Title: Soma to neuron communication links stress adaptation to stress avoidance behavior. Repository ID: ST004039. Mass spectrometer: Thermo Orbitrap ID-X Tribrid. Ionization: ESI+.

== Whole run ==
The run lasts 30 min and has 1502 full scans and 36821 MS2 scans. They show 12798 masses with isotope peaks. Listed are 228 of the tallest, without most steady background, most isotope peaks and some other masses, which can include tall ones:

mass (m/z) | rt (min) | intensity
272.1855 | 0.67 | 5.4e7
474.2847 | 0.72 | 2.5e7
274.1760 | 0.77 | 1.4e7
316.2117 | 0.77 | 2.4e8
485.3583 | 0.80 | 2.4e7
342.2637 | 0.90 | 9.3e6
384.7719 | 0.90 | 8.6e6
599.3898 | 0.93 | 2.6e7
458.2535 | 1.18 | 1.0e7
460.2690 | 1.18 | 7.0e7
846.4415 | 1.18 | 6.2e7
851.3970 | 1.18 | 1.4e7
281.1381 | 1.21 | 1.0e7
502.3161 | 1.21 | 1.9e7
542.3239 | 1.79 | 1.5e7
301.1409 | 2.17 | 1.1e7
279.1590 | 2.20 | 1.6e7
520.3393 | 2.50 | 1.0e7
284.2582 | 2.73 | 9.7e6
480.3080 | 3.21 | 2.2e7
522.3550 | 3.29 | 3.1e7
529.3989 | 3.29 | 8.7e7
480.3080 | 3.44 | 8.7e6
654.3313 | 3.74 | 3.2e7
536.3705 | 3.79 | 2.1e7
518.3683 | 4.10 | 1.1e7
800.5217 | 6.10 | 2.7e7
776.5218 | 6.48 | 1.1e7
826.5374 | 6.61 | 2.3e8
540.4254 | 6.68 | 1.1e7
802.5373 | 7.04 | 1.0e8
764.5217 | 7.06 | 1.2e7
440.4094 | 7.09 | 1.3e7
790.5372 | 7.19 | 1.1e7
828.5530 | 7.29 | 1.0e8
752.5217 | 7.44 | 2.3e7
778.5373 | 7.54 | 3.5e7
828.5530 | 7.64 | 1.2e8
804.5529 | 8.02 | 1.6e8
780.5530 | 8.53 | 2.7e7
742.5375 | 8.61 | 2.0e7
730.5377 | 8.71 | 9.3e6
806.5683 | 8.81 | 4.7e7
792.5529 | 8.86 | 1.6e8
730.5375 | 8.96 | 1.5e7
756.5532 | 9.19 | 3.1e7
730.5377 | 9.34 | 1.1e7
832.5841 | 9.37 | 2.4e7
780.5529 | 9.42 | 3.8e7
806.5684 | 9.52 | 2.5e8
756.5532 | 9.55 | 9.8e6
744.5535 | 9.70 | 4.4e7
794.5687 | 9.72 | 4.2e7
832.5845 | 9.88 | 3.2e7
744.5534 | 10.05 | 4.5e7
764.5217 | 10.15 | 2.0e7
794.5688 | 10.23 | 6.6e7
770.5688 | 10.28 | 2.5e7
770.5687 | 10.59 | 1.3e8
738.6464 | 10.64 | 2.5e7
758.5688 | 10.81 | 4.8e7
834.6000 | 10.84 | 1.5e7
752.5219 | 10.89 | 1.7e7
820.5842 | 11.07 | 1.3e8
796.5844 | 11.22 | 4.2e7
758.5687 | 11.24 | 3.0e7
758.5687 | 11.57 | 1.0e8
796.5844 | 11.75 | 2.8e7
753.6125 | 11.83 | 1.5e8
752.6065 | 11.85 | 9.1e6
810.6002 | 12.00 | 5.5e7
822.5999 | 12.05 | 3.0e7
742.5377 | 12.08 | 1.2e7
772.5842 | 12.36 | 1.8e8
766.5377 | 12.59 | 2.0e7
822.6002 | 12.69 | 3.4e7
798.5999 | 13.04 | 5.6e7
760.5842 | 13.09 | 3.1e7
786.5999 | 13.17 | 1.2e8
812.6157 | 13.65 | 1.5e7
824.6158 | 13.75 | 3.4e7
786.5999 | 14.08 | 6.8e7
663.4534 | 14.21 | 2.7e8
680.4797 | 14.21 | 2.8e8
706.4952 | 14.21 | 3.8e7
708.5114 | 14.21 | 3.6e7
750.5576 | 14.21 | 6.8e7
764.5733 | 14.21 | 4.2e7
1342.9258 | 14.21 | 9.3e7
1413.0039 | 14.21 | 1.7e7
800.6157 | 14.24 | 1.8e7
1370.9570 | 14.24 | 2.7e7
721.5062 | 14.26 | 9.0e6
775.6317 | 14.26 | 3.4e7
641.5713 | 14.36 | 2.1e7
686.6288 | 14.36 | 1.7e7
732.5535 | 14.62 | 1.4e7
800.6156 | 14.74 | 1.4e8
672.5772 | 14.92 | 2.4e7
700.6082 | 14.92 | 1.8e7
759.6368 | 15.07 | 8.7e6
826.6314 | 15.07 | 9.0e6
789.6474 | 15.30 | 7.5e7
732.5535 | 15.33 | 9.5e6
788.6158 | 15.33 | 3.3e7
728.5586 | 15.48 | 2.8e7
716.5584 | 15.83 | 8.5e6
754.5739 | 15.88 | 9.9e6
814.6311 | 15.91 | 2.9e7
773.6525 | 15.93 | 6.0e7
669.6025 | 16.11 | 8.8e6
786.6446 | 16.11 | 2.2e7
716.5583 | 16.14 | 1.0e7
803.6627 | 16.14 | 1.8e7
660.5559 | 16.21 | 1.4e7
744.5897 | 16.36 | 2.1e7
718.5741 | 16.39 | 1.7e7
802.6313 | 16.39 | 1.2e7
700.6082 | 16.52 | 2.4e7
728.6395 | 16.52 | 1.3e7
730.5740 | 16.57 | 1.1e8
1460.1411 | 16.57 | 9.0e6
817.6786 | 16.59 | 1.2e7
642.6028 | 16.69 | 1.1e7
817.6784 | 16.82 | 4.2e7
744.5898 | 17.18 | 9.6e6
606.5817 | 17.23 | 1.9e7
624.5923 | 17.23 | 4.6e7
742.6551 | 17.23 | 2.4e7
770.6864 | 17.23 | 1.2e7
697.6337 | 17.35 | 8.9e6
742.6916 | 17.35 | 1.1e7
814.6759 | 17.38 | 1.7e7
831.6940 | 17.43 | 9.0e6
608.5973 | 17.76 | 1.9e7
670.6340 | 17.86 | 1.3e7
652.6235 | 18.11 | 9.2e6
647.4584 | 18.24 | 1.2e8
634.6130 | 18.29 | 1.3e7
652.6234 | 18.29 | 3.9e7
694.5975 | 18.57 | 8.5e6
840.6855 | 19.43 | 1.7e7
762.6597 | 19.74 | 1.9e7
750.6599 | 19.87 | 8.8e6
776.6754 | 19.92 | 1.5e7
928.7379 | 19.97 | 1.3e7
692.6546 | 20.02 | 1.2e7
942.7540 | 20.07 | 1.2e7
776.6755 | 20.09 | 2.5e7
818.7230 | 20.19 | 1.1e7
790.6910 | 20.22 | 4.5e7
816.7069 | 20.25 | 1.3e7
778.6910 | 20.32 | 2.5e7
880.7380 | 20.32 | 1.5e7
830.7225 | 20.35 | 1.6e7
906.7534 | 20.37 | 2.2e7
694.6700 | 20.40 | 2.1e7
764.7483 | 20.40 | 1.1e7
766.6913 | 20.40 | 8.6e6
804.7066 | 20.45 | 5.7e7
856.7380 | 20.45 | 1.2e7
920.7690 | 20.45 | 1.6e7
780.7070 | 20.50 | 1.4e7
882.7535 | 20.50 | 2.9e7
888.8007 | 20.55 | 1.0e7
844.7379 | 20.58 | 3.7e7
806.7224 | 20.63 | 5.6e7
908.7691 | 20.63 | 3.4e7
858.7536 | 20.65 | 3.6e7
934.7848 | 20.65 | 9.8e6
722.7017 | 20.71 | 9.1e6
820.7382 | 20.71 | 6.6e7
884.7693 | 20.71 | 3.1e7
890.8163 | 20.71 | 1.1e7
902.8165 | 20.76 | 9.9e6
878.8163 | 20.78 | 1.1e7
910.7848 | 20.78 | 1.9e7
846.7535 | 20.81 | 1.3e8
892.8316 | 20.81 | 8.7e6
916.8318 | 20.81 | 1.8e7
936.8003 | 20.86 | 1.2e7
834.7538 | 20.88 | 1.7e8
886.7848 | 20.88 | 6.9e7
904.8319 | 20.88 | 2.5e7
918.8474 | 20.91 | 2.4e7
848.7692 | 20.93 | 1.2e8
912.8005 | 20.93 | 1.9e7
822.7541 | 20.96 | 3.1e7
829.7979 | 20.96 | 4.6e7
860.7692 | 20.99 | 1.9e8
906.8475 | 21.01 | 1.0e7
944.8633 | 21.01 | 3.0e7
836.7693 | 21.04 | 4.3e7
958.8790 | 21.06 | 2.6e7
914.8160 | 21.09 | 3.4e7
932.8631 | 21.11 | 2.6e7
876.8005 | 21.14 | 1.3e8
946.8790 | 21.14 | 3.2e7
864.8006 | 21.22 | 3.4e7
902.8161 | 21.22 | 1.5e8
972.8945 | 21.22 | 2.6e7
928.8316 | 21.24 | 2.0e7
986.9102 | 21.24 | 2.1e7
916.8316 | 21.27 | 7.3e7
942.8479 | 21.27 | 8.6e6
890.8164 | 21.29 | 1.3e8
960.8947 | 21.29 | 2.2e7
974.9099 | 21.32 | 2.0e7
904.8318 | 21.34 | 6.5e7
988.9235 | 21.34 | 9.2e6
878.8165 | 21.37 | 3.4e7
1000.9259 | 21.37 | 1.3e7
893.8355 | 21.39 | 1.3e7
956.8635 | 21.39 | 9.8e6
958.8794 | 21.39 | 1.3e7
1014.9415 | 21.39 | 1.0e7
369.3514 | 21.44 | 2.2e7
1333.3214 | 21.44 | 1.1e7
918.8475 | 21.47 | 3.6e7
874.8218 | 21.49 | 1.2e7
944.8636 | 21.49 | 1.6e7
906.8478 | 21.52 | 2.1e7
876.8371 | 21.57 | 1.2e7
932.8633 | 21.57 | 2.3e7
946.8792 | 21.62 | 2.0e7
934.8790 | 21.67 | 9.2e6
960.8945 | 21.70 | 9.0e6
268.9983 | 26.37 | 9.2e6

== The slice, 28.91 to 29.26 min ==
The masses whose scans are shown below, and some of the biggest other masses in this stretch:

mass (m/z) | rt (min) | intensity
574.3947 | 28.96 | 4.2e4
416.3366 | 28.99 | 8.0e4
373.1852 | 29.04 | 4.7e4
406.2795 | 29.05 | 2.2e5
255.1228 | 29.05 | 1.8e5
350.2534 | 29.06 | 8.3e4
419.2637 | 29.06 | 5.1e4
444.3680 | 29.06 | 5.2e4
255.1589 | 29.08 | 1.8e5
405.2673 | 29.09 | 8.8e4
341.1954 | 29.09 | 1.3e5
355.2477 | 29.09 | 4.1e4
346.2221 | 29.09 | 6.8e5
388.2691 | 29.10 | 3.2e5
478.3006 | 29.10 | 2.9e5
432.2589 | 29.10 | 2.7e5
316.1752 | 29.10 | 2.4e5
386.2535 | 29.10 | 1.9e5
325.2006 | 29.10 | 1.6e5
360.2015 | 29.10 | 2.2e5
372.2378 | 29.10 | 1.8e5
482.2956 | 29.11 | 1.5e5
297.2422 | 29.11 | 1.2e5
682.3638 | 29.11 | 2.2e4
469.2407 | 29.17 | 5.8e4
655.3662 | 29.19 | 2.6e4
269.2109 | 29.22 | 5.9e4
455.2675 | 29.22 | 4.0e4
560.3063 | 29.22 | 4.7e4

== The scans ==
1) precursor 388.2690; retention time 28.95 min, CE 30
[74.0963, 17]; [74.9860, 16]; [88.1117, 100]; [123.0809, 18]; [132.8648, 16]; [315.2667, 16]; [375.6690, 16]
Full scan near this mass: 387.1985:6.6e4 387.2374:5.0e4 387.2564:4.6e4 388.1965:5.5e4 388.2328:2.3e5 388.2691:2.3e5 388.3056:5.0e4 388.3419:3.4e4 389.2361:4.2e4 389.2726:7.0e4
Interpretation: Best ion formula, uncertain: C20H38NO6+. A better scan would help confirm this. Confidence 0.77. The spectrum may be mixed.
Peak formulas, by exact mass:
- 74.0963: C4H12N+
- 88.1117: C5H14N+
- 123.0809: C8H11O+

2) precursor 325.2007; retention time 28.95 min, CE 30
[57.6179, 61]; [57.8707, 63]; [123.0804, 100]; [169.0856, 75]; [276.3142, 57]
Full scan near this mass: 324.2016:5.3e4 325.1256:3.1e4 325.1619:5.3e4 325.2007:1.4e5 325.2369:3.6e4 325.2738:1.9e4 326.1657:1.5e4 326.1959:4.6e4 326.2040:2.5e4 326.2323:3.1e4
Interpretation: Best ion formula, uncertain: C18H29O5+. Some main peaks are unassigned, so the spectrum may be mixed.

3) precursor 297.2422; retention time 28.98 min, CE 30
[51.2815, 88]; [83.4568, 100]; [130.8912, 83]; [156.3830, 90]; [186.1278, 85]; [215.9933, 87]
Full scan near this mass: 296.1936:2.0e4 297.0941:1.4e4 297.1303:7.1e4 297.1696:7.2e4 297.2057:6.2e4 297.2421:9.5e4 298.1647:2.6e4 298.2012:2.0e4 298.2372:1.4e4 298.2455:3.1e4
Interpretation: Best ion formula, uncertain: C18H33O3+. A better scan would help confirm this. Some main peaks are unassigned, so the spectrum may be mixed. The spectrum may be mixed.

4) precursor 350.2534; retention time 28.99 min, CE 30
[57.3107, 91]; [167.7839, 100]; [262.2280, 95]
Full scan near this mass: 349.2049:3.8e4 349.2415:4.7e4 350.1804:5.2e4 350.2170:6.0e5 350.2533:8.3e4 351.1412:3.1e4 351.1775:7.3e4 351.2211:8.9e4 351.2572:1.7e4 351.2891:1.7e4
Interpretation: Best ion formula, uncertain: C17H36NO6+. A better scan would help confirm this. Some main peaks are unassigned, so the spectrum may be mixed. The spectrum may be mixed.

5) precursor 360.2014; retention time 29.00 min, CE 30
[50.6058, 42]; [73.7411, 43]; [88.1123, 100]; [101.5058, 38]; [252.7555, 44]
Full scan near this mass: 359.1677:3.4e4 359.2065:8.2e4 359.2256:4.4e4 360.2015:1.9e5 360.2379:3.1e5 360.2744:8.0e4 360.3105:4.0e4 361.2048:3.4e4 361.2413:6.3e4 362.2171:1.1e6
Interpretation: Best ion formula, uncertain: C17H30NO7+. A better scan would help confirm this. Some main peaks are unassigned, so the spectrum may be mixed. The spectrum may be mixed.

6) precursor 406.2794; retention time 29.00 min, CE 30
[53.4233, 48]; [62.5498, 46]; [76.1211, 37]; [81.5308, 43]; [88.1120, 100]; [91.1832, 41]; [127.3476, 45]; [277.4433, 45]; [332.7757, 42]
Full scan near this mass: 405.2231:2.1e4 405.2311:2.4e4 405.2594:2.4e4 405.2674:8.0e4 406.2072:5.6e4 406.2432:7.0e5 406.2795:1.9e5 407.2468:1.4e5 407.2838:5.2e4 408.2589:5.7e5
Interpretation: Best ion formula, uncertain: C20H40NO7+. A better scan would help confirm this. Some main peaks are unassigned, so the spectrum may be mixed. The spectrum may be mixed.

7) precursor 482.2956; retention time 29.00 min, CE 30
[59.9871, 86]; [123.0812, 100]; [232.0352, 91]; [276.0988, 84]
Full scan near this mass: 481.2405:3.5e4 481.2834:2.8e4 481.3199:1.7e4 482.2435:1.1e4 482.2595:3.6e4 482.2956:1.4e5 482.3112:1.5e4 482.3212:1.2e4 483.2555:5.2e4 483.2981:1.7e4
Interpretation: Best ion formula, uncertain: C22H44NO10+. This ion alone may not settle the call.

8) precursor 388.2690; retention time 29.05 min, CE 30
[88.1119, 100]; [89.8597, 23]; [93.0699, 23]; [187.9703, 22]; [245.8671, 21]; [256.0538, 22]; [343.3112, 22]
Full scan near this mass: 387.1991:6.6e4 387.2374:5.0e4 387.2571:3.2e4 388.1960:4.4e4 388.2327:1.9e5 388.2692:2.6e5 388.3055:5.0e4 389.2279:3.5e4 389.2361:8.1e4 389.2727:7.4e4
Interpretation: Best ion formula, uncertain: C20H38NO6+. A better scan would help confirm this. Confidence 0.77. The spectrum may be mixed.
Peak formulas, by exact mass:
- 88.1119: C5H14N+
- 93.0699: C7H9+

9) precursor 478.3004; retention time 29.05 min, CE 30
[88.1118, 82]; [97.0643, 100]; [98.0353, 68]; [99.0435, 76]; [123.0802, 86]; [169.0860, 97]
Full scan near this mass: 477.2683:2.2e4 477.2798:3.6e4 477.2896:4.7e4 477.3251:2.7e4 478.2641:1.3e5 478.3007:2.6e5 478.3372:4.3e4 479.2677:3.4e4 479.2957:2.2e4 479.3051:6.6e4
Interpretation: Best ion formula, uncertain: C23H44NO9+. This ion alone may not settle the call. Confidence 0.72.
Peak formulas, by exact mass:
- 88.1118: C5H14N+
- 97.0643: C6H9O+
- 99.0435: C5H7O2+
- 123.0802: C8H11O+
- 169.0860: C9H13O3+

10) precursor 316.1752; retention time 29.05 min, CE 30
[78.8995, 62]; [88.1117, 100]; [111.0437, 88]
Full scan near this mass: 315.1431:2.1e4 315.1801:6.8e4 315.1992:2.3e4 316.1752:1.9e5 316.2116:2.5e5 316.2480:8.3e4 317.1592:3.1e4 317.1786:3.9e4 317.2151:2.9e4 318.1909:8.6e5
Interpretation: Best ion formula, uncertain: C15H26NO6+. A better scan would help confirm this. Confidence 0.89. The spectrum may be mixed.
Peak formulas, by exact mass:
- 88.1117: C5H14N+
- 111.0437: C6H7O2+

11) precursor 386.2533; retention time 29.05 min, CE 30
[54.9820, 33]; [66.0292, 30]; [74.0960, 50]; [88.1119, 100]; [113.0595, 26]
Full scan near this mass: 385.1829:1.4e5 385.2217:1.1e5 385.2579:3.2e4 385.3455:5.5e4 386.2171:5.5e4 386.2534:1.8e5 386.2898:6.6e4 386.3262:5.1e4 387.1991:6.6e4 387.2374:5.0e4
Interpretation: Best ion formula, uncertain: C20H36NO6+. A better scan would help confirm this. Confidence 0.88. The spectrum may be mixed.
Peak formulas, by exact mass:
- 113.0595: C6H9O2+

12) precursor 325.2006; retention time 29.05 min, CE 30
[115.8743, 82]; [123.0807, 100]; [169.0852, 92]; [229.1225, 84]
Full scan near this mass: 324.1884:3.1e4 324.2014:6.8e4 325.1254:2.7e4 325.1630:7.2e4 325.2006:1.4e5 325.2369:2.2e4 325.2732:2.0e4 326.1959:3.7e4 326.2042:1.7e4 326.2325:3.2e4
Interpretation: Composition C18H29O5+; not identified further. A better scan would help confirm this. Confidence 0.91. The spectrum may be mixed.
Peak formulas, by exact mass:
- 123.0807: C8H11O+
- 169.0852: C9H13O3+
- 229.1225: C15H17O2+

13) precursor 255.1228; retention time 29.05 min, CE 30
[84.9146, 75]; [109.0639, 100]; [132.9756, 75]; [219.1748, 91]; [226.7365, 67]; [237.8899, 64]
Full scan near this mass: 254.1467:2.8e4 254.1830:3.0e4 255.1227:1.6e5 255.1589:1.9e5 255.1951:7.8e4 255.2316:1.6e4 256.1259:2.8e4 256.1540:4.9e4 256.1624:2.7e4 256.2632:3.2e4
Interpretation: Best ion formula, uncertain: C13H19O5+. A better scan would help confirm this. Some main peaks are unassigned, so the spectrum may be mixed. The spectrum may be mixed.

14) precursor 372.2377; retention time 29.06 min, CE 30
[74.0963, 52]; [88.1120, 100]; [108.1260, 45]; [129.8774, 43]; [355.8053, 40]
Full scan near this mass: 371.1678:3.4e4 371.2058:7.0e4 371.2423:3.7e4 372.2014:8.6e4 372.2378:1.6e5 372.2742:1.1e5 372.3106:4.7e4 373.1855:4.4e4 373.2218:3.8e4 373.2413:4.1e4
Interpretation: Best ion formula, uncertain: C19H34NO6+. A better scan would help confirm this. Confidence 0.83. The spectrum may be mixed.
Peak formulas, by exact mass:
- 74.0963: C4H12N+
- 88.1120: C5H14N+

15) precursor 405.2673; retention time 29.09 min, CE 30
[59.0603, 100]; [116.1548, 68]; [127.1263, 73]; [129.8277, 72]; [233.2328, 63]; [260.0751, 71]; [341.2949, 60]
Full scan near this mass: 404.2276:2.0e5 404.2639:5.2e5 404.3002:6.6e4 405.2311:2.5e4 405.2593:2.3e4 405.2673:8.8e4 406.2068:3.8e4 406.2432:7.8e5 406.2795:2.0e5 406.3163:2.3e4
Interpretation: Best ion formula, uncertain: C20H38NO7+. What was isolated is the M+1 isotope of that ion.

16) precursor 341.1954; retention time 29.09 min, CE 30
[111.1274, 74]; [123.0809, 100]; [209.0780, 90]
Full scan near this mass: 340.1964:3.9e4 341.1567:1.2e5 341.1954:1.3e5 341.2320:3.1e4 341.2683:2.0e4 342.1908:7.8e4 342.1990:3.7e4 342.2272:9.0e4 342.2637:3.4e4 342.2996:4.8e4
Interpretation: Best ion formula, uncertain: C18H29O6+. A better scan would help confirm this. The spectrum may be mixed.

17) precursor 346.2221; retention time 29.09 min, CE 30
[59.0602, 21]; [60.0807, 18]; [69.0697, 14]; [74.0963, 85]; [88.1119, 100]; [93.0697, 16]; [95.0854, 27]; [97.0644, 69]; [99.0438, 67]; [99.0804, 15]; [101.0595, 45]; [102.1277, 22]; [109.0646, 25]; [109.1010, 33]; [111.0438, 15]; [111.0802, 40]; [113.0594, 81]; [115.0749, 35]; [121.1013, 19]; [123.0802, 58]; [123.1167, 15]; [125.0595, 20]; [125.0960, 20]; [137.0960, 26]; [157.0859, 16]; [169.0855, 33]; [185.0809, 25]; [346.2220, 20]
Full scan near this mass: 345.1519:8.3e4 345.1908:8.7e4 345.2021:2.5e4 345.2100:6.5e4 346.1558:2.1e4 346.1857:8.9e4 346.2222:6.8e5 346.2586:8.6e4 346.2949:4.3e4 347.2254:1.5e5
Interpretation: Best ion formula, uncertain: C17H32NO6+. A better scan would help confirm this. Confidence 0.88.
Peak formulas, by exact mass:
- 60.0807: C3H10N+
- 69.0697: C5H9+
- 74.0963: C4H12N+
- 88.1119: C5H14N+
- 93.0697: C7H9+
- 95.0854: C7H11+
- 97.0644: C6H9O+
- 99.0438: C5H7O2+
- 99.0804: C6H11O+
- 101.0595: C5H9O2+
- 102.1277: C6H16N+
- 109.0646: C7H9O+
- 109.1010: C8H13+
- 111.0438: C6H7O2+
- 111.0802: C7H11O+
- 113.0594: C6H9O2+
- 115.0749: C6H11O2+
- 121.1013: C9H13+
- 123.0802: C8H11O+
- 123.1167: C9H15+
- 125.0595: C7H9O2+
- 125.0960: C8H13O+
- 137.0960: C9H13O+
- 157.0859: C8H13O3+
- 169.0855: C9H13O3+
- 185.0809: C9H13O4+
- 346.2220: C17H32NO6+ (precursor)

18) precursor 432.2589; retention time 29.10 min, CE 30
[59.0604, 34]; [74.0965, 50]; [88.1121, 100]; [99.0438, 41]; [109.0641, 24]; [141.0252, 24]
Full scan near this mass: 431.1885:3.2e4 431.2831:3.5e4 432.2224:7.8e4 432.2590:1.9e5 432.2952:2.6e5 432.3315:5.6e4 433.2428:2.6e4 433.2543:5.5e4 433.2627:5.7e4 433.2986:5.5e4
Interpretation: Small ions: 109.0641 C7H9O+, 99.0438 C5H7O2+, 88.1121 C5H14N+, 74.0965 C4H12N+, 59.0604 C2H7N2+. Formula: undetermined. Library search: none. The spectrum may be mixed.

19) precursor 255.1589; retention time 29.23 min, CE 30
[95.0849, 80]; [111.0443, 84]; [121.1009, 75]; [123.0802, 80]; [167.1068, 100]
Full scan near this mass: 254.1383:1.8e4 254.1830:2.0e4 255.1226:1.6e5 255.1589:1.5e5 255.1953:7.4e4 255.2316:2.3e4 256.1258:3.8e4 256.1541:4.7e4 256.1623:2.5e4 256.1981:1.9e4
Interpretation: Composition C14H23O4+; not identified further. Confidence 0.95.
Peak formulas, by exact mass:
- 95.0849: C7H11+
- 111.0443: C6H7O2+
- 121.1009: C9H13+
- 123.0802: C8H11O+
- 167.1068: C10H15O2+ (loss of C4H8O2)
Candidates for C14H22O4 [M+H]+, with the chance of each:
- CCOC(=O)CC1(C2CC=C(C)CC2)OCCO1, p=9%
- CCOC(=O)C(C)=C1CC(COC(C)=O)C1(C)C, p=5%
- CC1=C2OCCOCCOCCOC2=C(C)CC1, p=4%
- other, p=82%

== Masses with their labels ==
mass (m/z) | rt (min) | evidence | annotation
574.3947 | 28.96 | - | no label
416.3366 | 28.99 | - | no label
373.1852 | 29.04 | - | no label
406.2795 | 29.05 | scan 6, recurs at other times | tentatively C20H40NO7+ (the spectrum may be mixed) (perhaps background, or a peak's tail)
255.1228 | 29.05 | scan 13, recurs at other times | tentatively C13H19O5+ (the spectrum may be mixed) (perhaps background, or a peak's tail)
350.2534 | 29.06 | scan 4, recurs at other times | tentatively C17H36NO6+ (the spectrum may be mixed) (perhaps background, or a peak's tail)
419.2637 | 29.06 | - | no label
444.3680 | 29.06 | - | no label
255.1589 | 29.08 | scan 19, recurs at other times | C14H23O4+ (perhaps background, or a peak's tail)
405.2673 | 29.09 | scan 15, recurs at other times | perhaps an isotope peak of C20H38NO7+ (perhaps background, or a peak's tail)
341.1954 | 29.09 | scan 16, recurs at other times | tentatively C18H29O6+ (the spectrum may be mixed) (perhaps background, or a peak's tail)
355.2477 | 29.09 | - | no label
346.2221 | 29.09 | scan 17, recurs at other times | tentatively C17H32NO6+ (perhaps background, or a peak's tail)
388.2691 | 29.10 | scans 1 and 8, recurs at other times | tentatively C20H38NO6+ (the spectrum may be mixed) (perhaps background, or a peak's tail)
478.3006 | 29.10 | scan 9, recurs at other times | tentatively C23H44NO9+ (perhaps background, or a peak's tail)
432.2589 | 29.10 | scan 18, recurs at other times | no label (perhaps background, or a peak's tail)
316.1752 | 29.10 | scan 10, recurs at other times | tentatively C15H26NO6+ (the spectrum may be mixed) (perhaps background, or a peak's tail)
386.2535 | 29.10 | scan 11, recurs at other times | tentatively C20H36NO6+ (the spectrum may be mixed) (perhaps background, or a peak's tail)
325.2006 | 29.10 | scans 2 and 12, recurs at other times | tentatively C18H29O5+ (the spectrum may be mixed) (perhaps background, or a peak's tail)
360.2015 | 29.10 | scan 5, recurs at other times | tentatively C17H30NO7+ (the spectrum may be mixed) (perhaps background, or a peak's tail)
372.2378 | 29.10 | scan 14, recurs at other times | tentatively C19H34NO6+ (the spectrum may be mixed) (perhaps background, or a peak's tail)
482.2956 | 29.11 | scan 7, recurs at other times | tentatively C22H44NO10+ (perhaps background, or a peak's tail)
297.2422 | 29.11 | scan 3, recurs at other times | tentatively C18H33O3+ (the spectrum may be mixed) (perhaps background, or a peak's tail)
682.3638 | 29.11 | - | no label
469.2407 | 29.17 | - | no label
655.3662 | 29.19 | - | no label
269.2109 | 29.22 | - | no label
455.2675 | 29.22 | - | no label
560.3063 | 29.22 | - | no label